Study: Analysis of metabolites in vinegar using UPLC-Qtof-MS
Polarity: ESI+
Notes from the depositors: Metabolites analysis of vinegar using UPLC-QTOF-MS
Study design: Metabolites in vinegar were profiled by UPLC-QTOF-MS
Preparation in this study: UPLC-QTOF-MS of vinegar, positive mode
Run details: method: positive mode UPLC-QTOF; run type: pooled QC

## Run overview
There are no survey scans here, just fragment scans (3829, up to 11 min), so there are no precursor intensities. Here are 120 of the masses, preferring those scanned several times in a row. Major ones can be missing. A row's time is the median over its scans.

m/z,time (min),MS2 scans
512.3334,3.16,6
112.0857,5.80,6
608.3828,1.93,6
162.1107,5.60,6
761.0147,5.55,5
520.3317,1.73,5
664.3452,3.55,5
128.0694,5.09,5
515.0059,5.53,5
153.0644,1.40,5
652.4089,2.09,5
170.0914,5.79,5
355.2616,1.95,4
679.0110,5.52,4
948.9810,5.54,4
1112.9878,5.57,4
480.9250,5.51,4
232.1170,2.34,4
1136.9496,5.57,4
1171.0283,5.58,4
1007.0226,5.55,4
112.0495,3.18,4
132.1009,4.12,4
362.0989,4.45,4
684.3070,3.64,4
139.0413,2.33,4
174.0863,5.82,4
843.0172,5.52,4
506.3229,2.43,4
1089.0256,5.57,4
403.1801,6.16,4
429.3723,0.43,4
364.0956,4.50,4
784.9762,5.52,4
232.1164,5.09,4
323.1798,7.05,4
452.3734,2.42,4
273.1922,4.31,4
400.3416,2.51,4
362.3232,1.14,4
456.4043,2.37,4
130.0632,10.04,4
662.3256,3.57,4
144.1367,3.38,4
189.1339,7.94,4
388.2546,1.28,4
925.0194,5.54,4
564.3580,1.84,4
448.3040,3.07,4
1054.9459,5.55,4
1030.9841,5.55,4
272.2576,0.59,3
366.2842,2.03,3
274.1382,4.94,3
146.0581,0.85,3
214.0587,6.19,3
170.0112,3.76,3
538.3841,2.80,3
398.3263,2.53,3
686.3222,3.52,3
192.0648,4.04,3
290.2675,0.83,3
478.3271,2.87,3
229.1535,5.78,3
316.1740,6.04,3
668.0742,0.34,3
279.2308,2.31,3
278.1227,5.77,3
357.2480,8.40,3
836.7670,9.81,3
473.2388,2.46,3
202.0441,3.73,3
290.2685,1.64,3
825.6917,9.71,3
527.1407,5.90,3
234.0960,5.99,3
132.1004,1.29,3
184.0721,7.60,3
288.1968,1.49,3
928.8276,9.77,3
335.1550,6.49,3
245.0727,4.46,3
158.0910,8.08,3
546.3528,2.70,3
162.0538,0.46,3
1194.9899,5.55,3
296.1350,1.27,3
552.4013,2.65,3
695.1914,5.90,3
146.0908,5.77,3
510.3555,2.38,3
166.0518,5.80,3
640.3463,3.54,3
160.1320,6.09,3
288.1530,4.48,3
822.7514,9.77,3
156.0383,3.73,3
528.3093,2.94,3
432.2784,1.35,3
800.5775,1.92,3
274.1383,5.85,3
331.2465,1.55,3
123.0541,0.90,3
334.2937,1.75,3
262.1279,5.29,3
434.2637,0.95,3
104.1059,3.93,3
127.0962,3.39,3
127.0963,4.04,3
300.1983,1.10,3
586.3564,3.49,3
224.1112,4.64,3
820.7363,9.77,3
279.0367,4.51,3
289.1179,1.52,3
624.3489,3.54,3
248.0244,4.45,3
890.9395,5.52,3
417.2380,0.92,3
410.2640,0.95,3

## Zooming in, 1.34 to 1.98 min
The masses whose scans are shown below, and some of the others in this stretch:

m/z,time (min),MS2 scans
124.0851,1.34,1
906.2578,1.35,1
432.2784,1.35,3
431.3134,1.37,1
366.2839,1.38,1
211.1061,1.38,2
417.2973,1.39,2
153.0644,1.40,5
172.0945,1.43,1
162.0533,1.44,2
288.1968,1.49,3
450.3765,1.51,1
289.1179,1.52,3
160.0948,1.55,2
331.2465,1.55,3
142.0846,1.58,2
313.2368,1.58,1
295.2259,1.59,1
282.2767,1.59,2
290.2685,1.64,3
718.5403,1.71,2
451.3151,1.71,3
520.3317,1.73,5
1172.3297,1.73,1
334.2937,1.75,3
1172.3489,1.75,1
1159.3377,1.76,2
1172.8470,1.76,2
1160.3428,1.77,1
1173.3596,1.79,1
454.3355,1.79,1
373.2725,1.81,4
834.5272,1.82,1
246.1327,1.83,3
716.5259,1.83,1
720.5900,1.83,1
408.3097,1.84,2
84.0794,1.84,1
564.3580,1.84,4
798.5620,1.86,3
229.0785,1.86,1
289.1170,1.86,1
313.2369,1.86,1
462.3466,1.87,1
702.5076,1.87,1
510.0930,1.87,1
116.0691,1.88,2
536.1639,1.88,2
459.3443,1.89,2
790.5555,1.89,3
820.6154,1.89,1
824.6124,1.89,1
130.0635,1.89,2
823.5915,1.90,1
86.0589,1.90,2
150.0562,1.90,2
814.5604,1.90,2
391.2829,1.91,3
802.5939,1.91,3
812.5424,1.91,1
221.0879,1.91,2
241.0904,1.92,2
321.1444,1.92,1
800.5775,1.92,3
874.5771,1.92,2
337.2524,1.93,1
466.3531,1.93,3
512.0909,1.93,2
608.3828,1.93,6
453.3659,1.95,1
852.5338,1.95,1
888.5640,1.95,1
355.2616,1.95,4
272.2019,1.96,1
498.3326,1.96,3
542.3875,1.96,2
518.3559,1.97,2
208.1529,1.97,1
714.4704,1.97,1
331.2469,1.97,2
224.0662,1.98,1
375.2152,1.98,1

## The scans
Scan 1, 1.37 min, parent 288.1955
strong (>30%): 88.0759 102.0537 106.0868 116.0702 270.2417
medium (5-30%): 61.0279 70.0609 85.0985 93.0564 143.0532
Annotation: Best ion formula, uncertain: C15H30NO2S+. This scan alone may not settle the call.
Annotated peaks:
- 61.0279: C2H5O2+
- 88.0759: C4H10NO+
- 102.0537: C4H8NO2+
- 106.0868: C4H12NO2+
- 116.0702: C5H10NO2+
- 143.0532: C7H11OS+
Candidates for C15H29NO2S [M+H]+, with the chance of each:
- 2-undecyl-1,3-thiazolidine-4-carboxylic Acid, CCCCCCCCCCCC1NC(C(=O)O)CS1 (0.28)
- something else (0.72)

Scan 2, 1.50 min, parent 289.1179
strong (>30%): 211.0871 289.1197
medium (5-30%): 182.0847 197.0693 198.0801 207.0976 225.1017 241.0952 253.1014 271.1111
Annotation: Ion C15H17N2O4+, likely [M+H]+ of C15H16N2O4; structure open.
Annotated peaks:
- 197.0693: C12H9N2O+ (loss of C3H8O3)
- 211.0871: C13H11N2O+ (loss of C2H6O3)
- 225.1017: C14H13N2O+ (loss of CH2O2 + H2O)
- 241.0952: C14H13N2O2+ (loss of CH4O2)
- 289.1197: C15H17N2O4+ precursor
Candidates for C15H16N2O4 [M+H]+, with the chance of each:
- OCC(O)C(O)C(O)c1nccc2c1[nH]c1ccccc12 (in silico) (0.16)
- something else (0.84)

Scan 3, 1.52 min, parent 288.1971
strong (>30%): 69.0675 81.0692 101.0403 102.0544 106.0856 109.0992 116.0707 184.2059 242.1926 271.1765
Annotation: Ion C15H30NO2S+, likely [M+H]+ of C15H29NO2S; structure open. Class: Carboxylic acids and derivatives.
Annotated peaks:
- 81.0692: C6H9+
- 101.0403: C5H9S+
- 102.0544: C4H8NO2+
- 106.0856: C4H12NO2+
- 109.0992: C8H13+
- 116.0707: C5H10NO2+
- 184.2059: C12H26N+
- 242.1926: C14H28NS+ (loss of CH2O2)
Candidates for C15H29NO2S [M+H]+, with the chance of each:
- 2-undecyl-1,3-thiazolidine-4-carboxylic Acid, CCCCCCCCCCCC1NC(C(=O)O)CS1 (0.44)
- CCCCCCCCCC=CCNC(CS)C(=O)O (in silico) (0.04)
- something else (0.52)

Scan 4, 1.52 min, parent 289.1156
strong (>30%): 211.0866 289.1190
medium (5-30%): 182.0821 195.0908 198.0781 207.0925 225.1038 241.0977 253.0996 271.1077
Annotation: Ion C15H17N2O4+, likely [M+H]+ of C15H16N2O4; structure open.
Annotated peaks:
- 182.0821: C9H12NO3+
- 195.0908: C13H11N2+ (loss of C2H6O4)
- 207.0925: C14H11N2+
- 211.0866: C13H11N2O+ (loss of C2H6O3)
- 225.1038: C14H13N2O+ (loss of CH2O2 + H2O)
- 241.0977: C14H13N2O2+ (loss of CH4O2)
- 271.1077: C15H15N2O3+ (loss of H2O)
- 289.1190: C15H17N2O4+ precursor
Candidates for C15H16N2O4 [M+H]+, with the chance of each:
- OCC(O)C(O)C(O)c1nccc2c1[nH]c1ccccc12 (in silico) (0.16)
- something else (0.84)

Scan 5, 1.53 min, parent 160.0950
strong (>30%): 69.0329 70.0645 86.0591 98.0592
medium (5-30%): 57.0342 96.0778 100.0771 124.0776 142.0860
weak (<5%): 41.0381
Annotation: Ion formula C7H14NO3+; adduct and structure open. Class: Pyrrolidines.
Annotated peaks:
- 41.0381: C3H5+
- 57.0342: C3H5O+
- 69.0329: C4H5O+ (loss of C3H9NO2)
- 70.0645: C4H8N+ (loss of C3H6O3)
- 86.0591: C4H8NO+ (loss of C3H6O2)
- 98.0592: C5H8NO+ (loss of C2H6O2)
- 100.0771: C5H10NO+ (loss of C2H4O2)
- 142.0860: C7H12NO2+ (loss of H2O)

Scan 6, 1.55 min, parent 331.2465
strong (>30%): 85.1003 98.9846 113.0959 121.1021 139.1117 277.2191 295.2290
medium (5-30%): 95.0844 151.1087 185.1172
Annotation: Best ion formula, uncertain: C18H35O5+. This ion alone may not settle the call.
Annotated peaks:
- 85.1003: C6H13+
- 95.0844: C7H11+
- 113.0959: C7H13O+
- 121.1021: C9H13+
- 139.1117: C9H15O+
- 185.1172: C10H17O3+
- 295.2290: C18H31O3+ (loss of 2 H2O)

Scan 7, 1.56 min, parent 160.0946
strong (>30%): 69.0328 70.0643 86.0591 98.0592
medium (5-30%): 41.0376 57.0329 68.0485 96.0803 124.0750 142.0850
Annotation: Ion C7H14NO3+, likely [M+H]+ of C7H13NO3; structure open.
Annotated peaks:
- 41.0376: C3H5+
- 57.0329: C3H5O+
- 68.0485: C4H6N+ (loss of C3H8O3)
- 69.0328: C4H5O+ (loss of C3H9NO2)
- 70.0643: C4H8N+ (loss of C3H6O3)
- 86.0591: C4H8NO+ (loss of C3H6O2)
- 96.0803: C6H10N+ (loss of CH2O2 + H2O)
- 98.0592: C5H8NO+ (loss of C2H6O2)
- 124.0750: C7H10NO+ (loss of 2 H2O)
- 142.0850: C7H12NO2+ (loss of H2O)
Candidates for C7H13NO3 [M+H]+, with the chance of each:
- 1-(2,3-dihydroxypropyl)pyrrolidin-2-one, O=C1CCCN1CC(O)CO (in silico) (0.21)
- something else (0.79)

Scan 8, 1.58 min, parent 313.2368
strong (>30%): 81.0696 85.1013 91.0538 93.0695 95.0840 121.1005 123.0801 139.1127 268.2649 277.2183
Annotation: Best ion formula, uncertain: C18H33O4+. Class: Fatty Acyls.
Annotated peaks:
- 81.0696: C6H9+
- 85.1013: C6H13+
- 91.0538: C7H7+
- 93.0695: C7H9+
- 95.0840: C7H11+
- 121.1005: C9H13+
- 123.0801: C8H11O+
- 139.1127: C9H15O+
- 277.2183: C18H29O2+ (loss of 2 H2O)

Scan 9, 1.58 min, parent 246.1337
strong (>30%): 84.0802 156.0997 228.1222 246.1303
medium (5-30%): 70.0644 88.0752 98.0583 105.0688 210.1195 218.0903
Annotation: Mass differences fit H2O to 228.1222, C6H10O5 to 84.0802. Ranked ion formulas (unconfirmed): C11H20NO5+, score 0.64. If right, neutral C11H19NO5, [M+H]+. If C11H20NO5+: fragments: 228.1222 C11H18NO4+, 156.0997 C8H14NO2+, 105.0688 C8H9+, 98.0583 C5H8NO+, 88.0752 C4H10NO+, 84.0802 C5H10N+, 70.0644 C4H8N+.

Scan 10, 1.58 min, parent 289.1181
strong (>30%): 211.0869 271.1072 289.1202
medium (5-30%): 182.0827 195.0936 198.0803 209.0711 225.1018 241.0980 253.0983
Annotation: Ion C15H17N2O4+, likely [M+H]+ of C15H16N2O4; structure open.
Annotated peaks:
- 209.0711: C13H9N2O+
- 211.0869: C13H11N2O+ (loss of C2H6O3)
- 225.1018: C14H13N2O+ (loss of CH2O2 + H2O)
- 241.0980: C14H13N2O2+ (loss of CH4O2)
- 253.0983: C15H13N2O2+ (loss of 2 H2O)
- 271.1072: C15H15N2O3+ (loss of H2O)
- 289.1202: C15H17N2O4+ precursor
Candidates for C15H16N2O4 [M+H]+, with the chance of each:
- OCC(O)C(O)C(O)c1nccc2c1[nH]c1ccccc12 (in silico) (0.16)
- something else (0.84)

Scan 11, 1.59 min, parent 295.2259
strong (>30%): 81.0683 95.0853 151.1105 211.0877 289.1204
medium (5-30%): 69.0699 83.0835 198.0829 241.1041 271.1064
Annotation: Ion formula C18H31O3+; adduct and structure open. Much of the strong signal is not assigned to this ion.

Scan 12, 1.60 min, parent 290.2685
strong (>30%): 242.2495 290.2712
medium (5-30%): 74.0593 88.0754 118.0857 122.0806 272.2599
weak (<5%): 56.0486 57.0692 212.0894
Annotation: Tentatively N,N-bis(2-hydroxyethyl)dodecan-1-amine oxide, CCCCCCCCCCCC[N+]([O-])(CCO)CCO or a related isomer (C16H35NO3, [M+H]+).
Annotated peaks:
- 74.0593: C3H8NO+
- 88.0754: C4H10NO+
- 118.0857: C5H12NO2+
- 122.0806: C4H12NO3+
- 242.2495: C15H32NO+ (loss of CH4O2)
- 272.2599: C16H34NO2+ (loss of H2O)
- 290.2712: C16H36NO3+ precursor
Candidates for C16H35NO3 [M+H]+, with the chance of each:
- N,N-bis(2-hydroxyethyl)dodecan-1-amine oxide, CCCCCCCCCCCC[N+]([O-])(CCO)CCO (0.37)
- something else (0.63)

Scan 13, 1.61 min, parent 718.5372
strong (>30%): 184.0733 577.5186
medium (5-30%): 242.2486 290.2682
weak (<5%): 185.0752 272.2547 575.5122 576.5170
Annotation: Ion formula C39H77NO8P+; adduct and structure open. Class: Glycerophospholipids.
Annotated peaks:
- 242.2486: C15H32NO+
- 290.2682: C16H36NO3+
- 577.5186: C37H69O4+

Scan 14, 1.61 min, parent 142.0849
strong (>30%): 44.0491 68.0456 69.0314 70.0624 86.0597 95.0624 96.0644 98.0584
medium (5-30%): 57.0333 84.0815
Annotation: Appears at about the same time as scan 7, and together they fit one molecule, C7H13NO3, as [M+H]+ there and [M+H-H2O]+ here. Going by this scan only: By mass alone: 86.0597 C4H8NO+, 57.0333 C3H5O+, 44.0491 C2H6N+.

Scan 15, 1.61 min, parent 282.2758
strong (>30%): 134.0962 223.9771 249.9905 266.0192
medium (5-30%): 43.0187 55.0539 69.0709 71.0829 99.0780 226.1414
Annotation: By mass alone: 69.0709 C5H9+, 55.0539 C4H7+, 43.0187 C2H3O+.

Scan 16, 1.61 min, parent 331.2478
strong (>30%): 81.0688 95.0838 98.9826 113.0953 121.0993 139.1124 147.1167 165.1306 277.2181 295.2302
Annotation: Best ion formula, uncertain: C18H35O5+. This ion alone may not settle the call.
Annotated peaks:
- 81.0688: C6H9+
- 95.0838: C7H11+
- 113.0953: C7H13O+
- 121.0993: C9H13+
- 139.1124: C9H15O+
- 147.1167: C11H15+
- 277.2181: C18H29O2+ (loss of 3 H2O)

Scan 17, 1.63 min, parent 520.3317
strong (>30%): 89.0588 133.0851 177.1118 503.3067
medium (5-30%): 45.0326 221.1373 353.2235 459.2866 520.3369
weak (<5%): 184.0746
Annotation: [M+NH4]+ of C22H46O12. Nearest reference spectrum undecaethylene glycol, C(COCCO)OCCOCCOCCOCCOCCOCCOCCOCCOCCO; the fit is partial, so an isomer is as likely.
Annotated peaks:
- 89.0588: C4H9O2+
- 133.0851: C6H13O3+
- 177.1118: C8H17O4+
- 221.1373: C10H21O5+
- 503.3067: C22H47O12+ (loss of NH3)

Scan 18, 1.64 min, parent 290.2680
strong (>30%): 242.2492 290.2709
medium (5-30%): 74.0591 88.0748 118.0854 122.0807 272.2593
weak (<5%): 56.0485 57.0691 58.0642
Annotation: Tentatively N,N-bis(2-hydroxyethyl)dodecan-1-amine oxide, CCCCCCCCCCCC[N+]([O-])(CCO)CCO or a related isomer (C16H35NO3, [M+H]+). Class: Organonitrogen compounds.
Annotated peaks:
- 74.0591: C3H8NO+
- 88.0748: C4H10NO+
- 118.0854: C5H12NO2+
- 122.0807: C4H12NO3+
- 242.2492: C15H32NO+ (loss of CH4O2)
- 272.2593: C16H34NO2+ (loss of H2O)
- 290.2709: C16H36NO3+ precursor
Candidates for C16H35NO3 [M+H]+, with the chance of each:
- N,N-bis(2-hydroxyethyl)dodecan-1-amine oxide, CCCCCCCCCCCC[N+]([O-])(CCO)CCO (0.36)
- something else (0.64)

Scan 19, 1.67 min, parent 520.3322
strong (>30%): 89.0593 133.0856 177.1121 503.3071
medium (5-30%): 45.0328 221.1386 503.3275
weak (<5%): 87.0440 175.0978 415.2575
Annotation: Tentative: undecaethylene glycol (C22H46O12, [M+NH4]+), OCCOCCOCCOCCOCCOCCOCCOCCOCCOCCOCCO, or a close isomer. Compound class: Organic oxygen compounds > Organooxygen compounds.
Annotated peaks:
- 87.0440: C4H7O2+
- 89.0593: C4H9O2+
- 133.0856: C6H13O3+
- 177.1121: C8H17O4+
- 221.1386: C10H21O5+
- 503.3071: C22H47O12+ (loss of NH3)

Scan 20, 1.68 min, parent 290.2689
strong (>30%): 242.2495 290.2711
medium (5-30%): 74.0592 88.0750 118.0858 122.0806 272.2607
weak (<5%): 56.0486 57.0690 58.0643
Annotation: Tentatively N,N-bis(2-hydroxyethyl)dodecan-1-amine oxide, CCCCCCCCCCCC[N+]([O-])(CCO)CCO or a related isomer (C16H35NO3, [M+H]+). Class: Organonitrogen compounds.
Annotated peaks:
- 74.0592: C3H8NO+
- 88.0750: C4H10NO+
- 118.0858: C5H12NO2+
- 122.0806: C4H12NO3+
- 242.2495: C15H32NO+ (loss of CH4O2)
- 290.2711: C16H36NO3+ precursor
Candidates for C16H35NO3 [M+H]+, with the chance of each:
- N,N-bis(2-hydroxyethyl)dodecan-1-amine oxide, CCCCCCCCCCCC[N+]([O-])(CCO)CCO (0.37)
- something else (0.63)

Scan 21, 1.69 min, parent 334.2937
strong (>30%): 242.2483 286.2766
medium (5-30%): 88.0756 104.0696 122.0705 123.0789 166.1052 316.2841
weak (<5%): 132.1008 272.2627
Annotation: By mass alone: 104.0696 C4H10NO2+, 88.0756 C4H10NO+.

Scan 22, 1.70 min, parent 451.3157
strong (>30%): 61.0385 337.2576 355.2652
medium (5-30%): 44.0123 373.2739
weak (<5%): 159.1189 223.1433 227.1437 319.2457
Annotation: Ranked ion formulas (unconfirmed): C25H43N2O5+, score 0.15.

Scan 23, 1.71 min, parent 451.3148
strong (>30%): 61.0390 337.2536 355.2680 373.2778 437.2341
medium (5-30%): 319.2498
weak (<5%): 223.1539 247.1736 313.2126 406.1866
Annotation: Ranked ion formulas (unconfirmed): C25H43N2O5+, score 0.14.

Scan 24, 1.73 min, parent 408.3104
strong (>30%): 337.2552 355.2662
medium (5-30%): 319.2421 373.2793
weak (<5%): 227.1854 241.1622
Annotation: Ion formula C24H42NO4+; adduct and structure open. Class: Steroids and steroid derivatives.
Annotated peaks:
- 319.2421: C24H31+
- 337.2552: C24H33O+

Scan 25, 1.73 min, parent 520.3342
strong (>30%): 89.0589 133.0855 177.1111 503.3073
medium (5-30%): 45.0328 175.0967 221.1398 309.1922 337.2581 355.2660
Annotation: [M+NH4]+ of C22H46O12. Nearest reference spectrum undecaethylene glycol, OCCOCCOCCOCCOCCOCCOCCOCCOCCOCCOCCO; the fit is partial, so an isomer is as likely.
Annotated peaks:
- 89.0589: C4H9O2+
- 133.0855: C6H13O3+
- 175.0967: C8H15O4+
- 177.1111: C8H17O4+
- 503.3073: C22H47O12+ (loss of NH3)

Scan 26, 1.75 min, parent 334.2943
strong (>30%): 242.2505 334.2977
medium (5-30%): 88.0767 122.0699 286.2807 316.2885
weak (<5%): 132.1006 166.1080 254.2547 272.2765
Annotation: Ion formula C18H40NO4+; adduct and structure open. This scan alone may not settle the call. Much of the strong signal is not assigned to this ion.

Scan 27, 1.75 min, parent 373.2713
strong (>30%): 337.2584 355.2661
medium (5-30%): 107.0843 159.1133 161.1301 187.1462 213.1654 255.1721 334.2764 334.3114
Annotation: Ion formula C24H37O3+; adduct and structure open.

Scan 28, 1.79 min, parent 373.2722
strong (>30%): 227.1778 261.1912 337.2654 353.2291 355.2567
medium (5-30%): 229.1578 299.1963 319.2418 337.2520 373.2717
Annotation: Ion C24H37O3+, likely [M+H]+ of C24H36O3; structure open.

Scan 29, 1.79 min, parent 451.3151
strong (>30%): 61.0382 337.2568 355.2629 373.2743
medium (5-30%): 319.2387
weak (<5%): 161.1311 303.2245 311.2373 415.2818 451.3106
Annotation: Ranked ion formulas (unconfirmed): C25H43N2O5+, score 0.32.

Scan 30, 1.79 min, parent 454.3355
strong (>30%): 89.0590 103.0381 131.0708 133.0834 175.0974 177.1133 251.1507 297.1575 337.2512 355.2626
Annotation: By mass alone: 103.0381 C4H7O3+, 89.0590 C4H9O2+. Often a marker: 89.0590 (polyethylene glycol unit); isomers are possible.

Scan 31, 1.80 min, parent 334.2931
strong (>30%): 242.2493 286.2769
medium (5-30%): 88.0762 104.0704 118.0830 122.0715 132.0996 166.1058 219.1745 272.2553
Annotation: By mass alone: 104.0704 C4H10NO2+, 88.0762 C4H10NO+.

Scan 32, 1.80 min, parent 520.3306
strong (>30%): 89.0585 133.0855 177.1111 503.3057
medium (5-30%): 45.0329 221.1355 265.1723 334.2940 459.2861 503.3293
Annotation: Level 3: C22H46O12 | [M+NH4]+ | undecaethylene glycol or isomer | OCCOCCOCCOCCOCCOCCOCCOCCOCCOCCOCCO. Compound class: Organooxygen compounds.
Annotated peaks:
- 89.0585: C4H9O2+
- 133.0855: C6H13O3+
- 177.1111: C8H17O4+
- 221.1355: C10H21O5+
- 503.3057: C22H47O12+ (loss of NH3)

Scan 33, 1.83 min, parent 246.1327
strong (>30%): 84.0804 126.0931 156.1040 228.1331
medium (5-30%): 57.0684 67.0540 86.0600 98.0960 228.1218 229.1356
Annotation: Mass differences fit H2O to 228.1218, C6H10O5 to 84.0804. By mass alone: 98.0960 C6H12N+, 86.0600 C4H8NO+, 84.0804 C5H10N+, 57.0684 C4H9+. Often a marker: 84.0804 (lysine or pipecolate immonium); isomers are possible.

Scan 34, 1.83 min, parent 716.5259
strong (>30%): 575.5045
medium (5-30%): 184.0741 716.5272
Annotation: Best ion formula, uncertain: C39H75NO8P+.
Annotated peaks:
- 575.5045: C37H67O4+
- 716.5272: C39H75NO8P+ precursor

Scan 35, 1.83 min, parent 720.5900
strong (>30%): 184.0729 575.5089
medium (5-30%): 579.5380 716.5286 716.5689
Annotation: Level 3: PC O-32:0 | C40H82NO7P | [M+H]+.
Annotated peaks:
- 579.5380: C37H71O4+

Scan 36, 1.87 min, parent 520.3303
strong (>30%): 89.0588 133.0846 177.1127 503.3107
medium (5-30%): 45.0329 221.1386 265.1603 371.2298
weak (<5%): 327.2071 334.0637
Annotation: Best structure, with high confidence: undecaethylene glycol, OCCOCCOCCOCCOCCOCCOCCOCCOCCOCCOCCO (C22H46O12, [M+NH4]+). Class: Organooxygen compounds.
Annotated peaks:
- 45.0329: C2H5O+
- 89.0588: C4H9O2+ (piece *CCOCCO)
- 133.0846: C6H13O3+ (piece *CCOCCOCCO)
- 177.1127: C8H17O4+ (piece *CCOCCOCCOCCO)
- 221.1386: C10H21O5+ (piece *CCOCCOCCOCCOCCO)
Candidates for C22H46O12 [M+NH4]+, with the chance of each:
- undecaethylene glycol, OCCOCCOCCOCCOCCOCCOCCOCCOCCOCCOCCO (0.92)
- something else (0.08)

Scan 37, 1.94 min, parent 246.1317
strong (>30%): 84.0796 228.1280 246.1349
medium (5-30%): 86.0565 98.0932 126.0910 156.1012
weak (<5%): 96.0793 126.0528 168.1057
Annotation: Ion formula C11H20NO5+; adduct and structure open.
Annotated peaks:
- 84.0796: C5H10N+
- 96.0793: C6H10N+
- 126.0528: C6H8NO2+
- 126.0910: C7H12NO+
- 156.1012: C8H14NO2+ (loss of C3H6O3)
- 246.1349: C11H20NO5+ precursor

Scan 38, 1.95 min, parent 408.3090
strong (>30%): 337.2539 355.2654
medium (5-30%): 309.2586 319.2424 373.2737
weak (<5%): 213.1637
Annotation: Ion C24H42NO4+, likely [M+NH4]+ of C24H38O4; structure open.
Annotated peaks:
- 309.2586: C23H33+
- 319.2424: C24H31+
- 337.2539: C24H33O+
- 355.2654: C24H35O2+ (loss of 2 H2O + NH3)
- 373.2737: C24H37O3+ (loss of H2O + NH3)
Candidates for C24H38O4 [M+NH4]+, with the chance of each:
- 12alpha-hydroxy-3-oxo-5beta-cholan-24-oate, CC(CCC(=O)O)C1CCC2C3CCC4CC(=O)CCC4(C)C3CC(O)C12C (0.28)
- 7alpha-hydroxy-3-oxo-5beta-cholan-24-oate, CC(CCC(=O)O)C1CCC2C3C(O)CC4CC(=O)CCC4(C)C3CCC12C (0.21)
- CC(CCC(=O)O)C1CCC2C3CC(=O)C4CC(O)CCC4(C)C3CCC12C (0.03)
- something else (0.48)

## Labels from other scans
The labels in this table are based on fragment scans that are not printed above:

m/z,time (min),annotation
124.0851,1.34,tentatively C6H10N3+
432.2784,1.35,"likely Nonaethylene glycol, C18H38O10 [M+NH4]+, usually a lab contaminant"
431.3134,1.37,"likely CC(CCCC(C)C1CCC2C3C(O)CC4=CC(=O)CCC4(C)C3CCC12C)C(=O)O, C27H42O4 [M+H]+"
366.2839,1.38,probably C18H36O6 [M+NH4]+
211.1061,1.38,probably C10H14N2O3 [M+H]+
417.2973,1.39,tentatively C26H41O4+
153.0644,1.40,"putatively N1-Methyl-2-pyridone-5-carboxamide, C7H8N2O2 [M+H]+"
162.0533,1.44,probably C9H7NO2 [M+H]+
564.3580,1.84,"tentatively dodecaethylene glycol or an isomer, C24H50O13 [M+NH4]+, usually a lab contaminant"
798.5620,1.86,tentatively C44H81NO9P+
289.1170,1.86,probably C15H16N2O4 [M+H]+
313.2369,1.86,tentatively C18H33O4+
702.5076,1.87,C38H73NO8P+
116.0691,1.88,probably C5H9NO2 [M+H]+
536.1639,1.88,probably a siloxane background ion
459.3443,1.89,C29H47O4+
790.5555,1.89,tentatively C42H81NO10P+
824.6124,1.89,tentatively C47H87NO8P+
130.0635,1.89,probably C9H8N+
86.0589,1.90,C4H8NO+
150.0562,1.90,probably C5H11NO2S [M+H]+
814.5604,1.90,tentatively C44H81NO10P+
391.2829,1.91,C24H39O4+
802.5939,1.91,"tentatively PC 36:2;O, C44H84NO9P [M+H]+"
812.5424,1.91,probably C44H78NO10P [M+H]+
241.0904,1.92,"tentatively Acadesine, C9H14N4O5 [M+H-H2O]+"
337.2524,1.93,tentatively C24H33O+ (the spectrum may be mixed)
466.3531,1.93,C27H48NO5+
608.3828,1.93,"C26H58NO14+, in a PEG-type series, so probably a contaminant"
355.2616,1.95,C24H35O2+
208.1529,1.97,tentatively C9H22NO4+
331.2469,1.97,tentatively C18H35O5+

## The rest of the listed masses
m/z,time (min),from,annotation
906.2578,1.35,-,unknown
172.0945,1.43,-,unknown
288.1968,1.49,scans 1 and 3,probably C15H29NO2S [M+H]+
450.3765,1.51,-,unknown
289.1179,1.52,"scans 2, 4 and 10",probably C15H16N2O4 [M+H]+
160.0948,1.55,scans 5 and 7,probably C7H13NO3 [M+H]+
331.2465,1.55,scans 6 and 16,tentatively C18H35O5+
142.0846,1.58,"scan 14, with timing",probably [M+H-H2O]+ of the molecule that gives 160.0948 (C7H13NO3)
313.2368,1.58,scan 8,tentatively C18H33O4+
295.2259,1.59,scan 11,probably C18H31O3+ (the spectrum may be mixed)
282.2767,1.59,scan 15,unknown
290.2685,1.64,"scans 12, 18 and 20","tentatively N,N-bis(2-hydroxyethyl)dodecan-1-amine oxide or an isomer, C16H35NO3 [M+H]+, usually a lab contaminant"
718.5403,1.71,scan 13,C39H77NO8P+
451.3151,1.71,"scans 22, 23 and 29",unknown
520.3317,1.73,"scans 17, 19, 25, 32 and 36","undecaethylene glycol, C22H46O12 [M+NH4]+, usually a lab contaminant"
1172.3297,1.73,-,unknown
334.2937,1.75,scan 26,probably C18H40NO4+ (the spectrum may be mixed)
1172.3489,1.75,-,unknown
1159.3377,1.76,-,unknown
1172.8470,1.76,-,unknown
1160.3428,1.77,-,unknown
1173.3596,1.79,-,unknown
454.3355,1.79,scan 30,unknown
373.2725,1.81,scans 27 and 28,probably C24H36O3 [M+H]+
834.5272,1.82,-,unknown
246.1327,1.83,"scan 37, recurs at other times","C11H20NO5+ (perhaps background, or a peak's tail)"
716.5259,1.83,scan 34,tentatively C39H75NO8P+
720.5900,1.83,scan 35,"PC O-32:0, C40H82NO7P [M+H]+"
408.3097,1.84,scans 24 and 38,probably C24H38O4 [M+NH4]+
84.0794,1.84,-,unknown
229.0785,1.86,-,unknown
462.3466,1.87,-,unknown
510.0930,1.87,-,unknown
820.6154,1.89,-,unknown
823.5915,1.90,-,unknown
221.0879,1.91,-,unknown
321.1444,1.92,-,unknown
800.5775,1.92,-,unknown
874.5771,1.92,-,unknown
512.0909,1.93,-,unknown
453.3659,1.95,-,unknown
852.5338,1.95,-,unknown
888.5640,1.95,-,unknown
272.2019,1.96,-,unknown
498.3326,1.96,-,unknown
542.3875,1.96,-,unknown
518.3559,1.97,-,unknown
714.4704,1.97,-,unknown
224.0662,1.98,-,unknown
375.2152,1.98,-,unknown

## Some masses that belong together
- At 1.55 min, 2 masses probably come from one molecule, C7H13NO3: 160.0948 [M+H]+ and 142.0846 [M+H-H2O]+.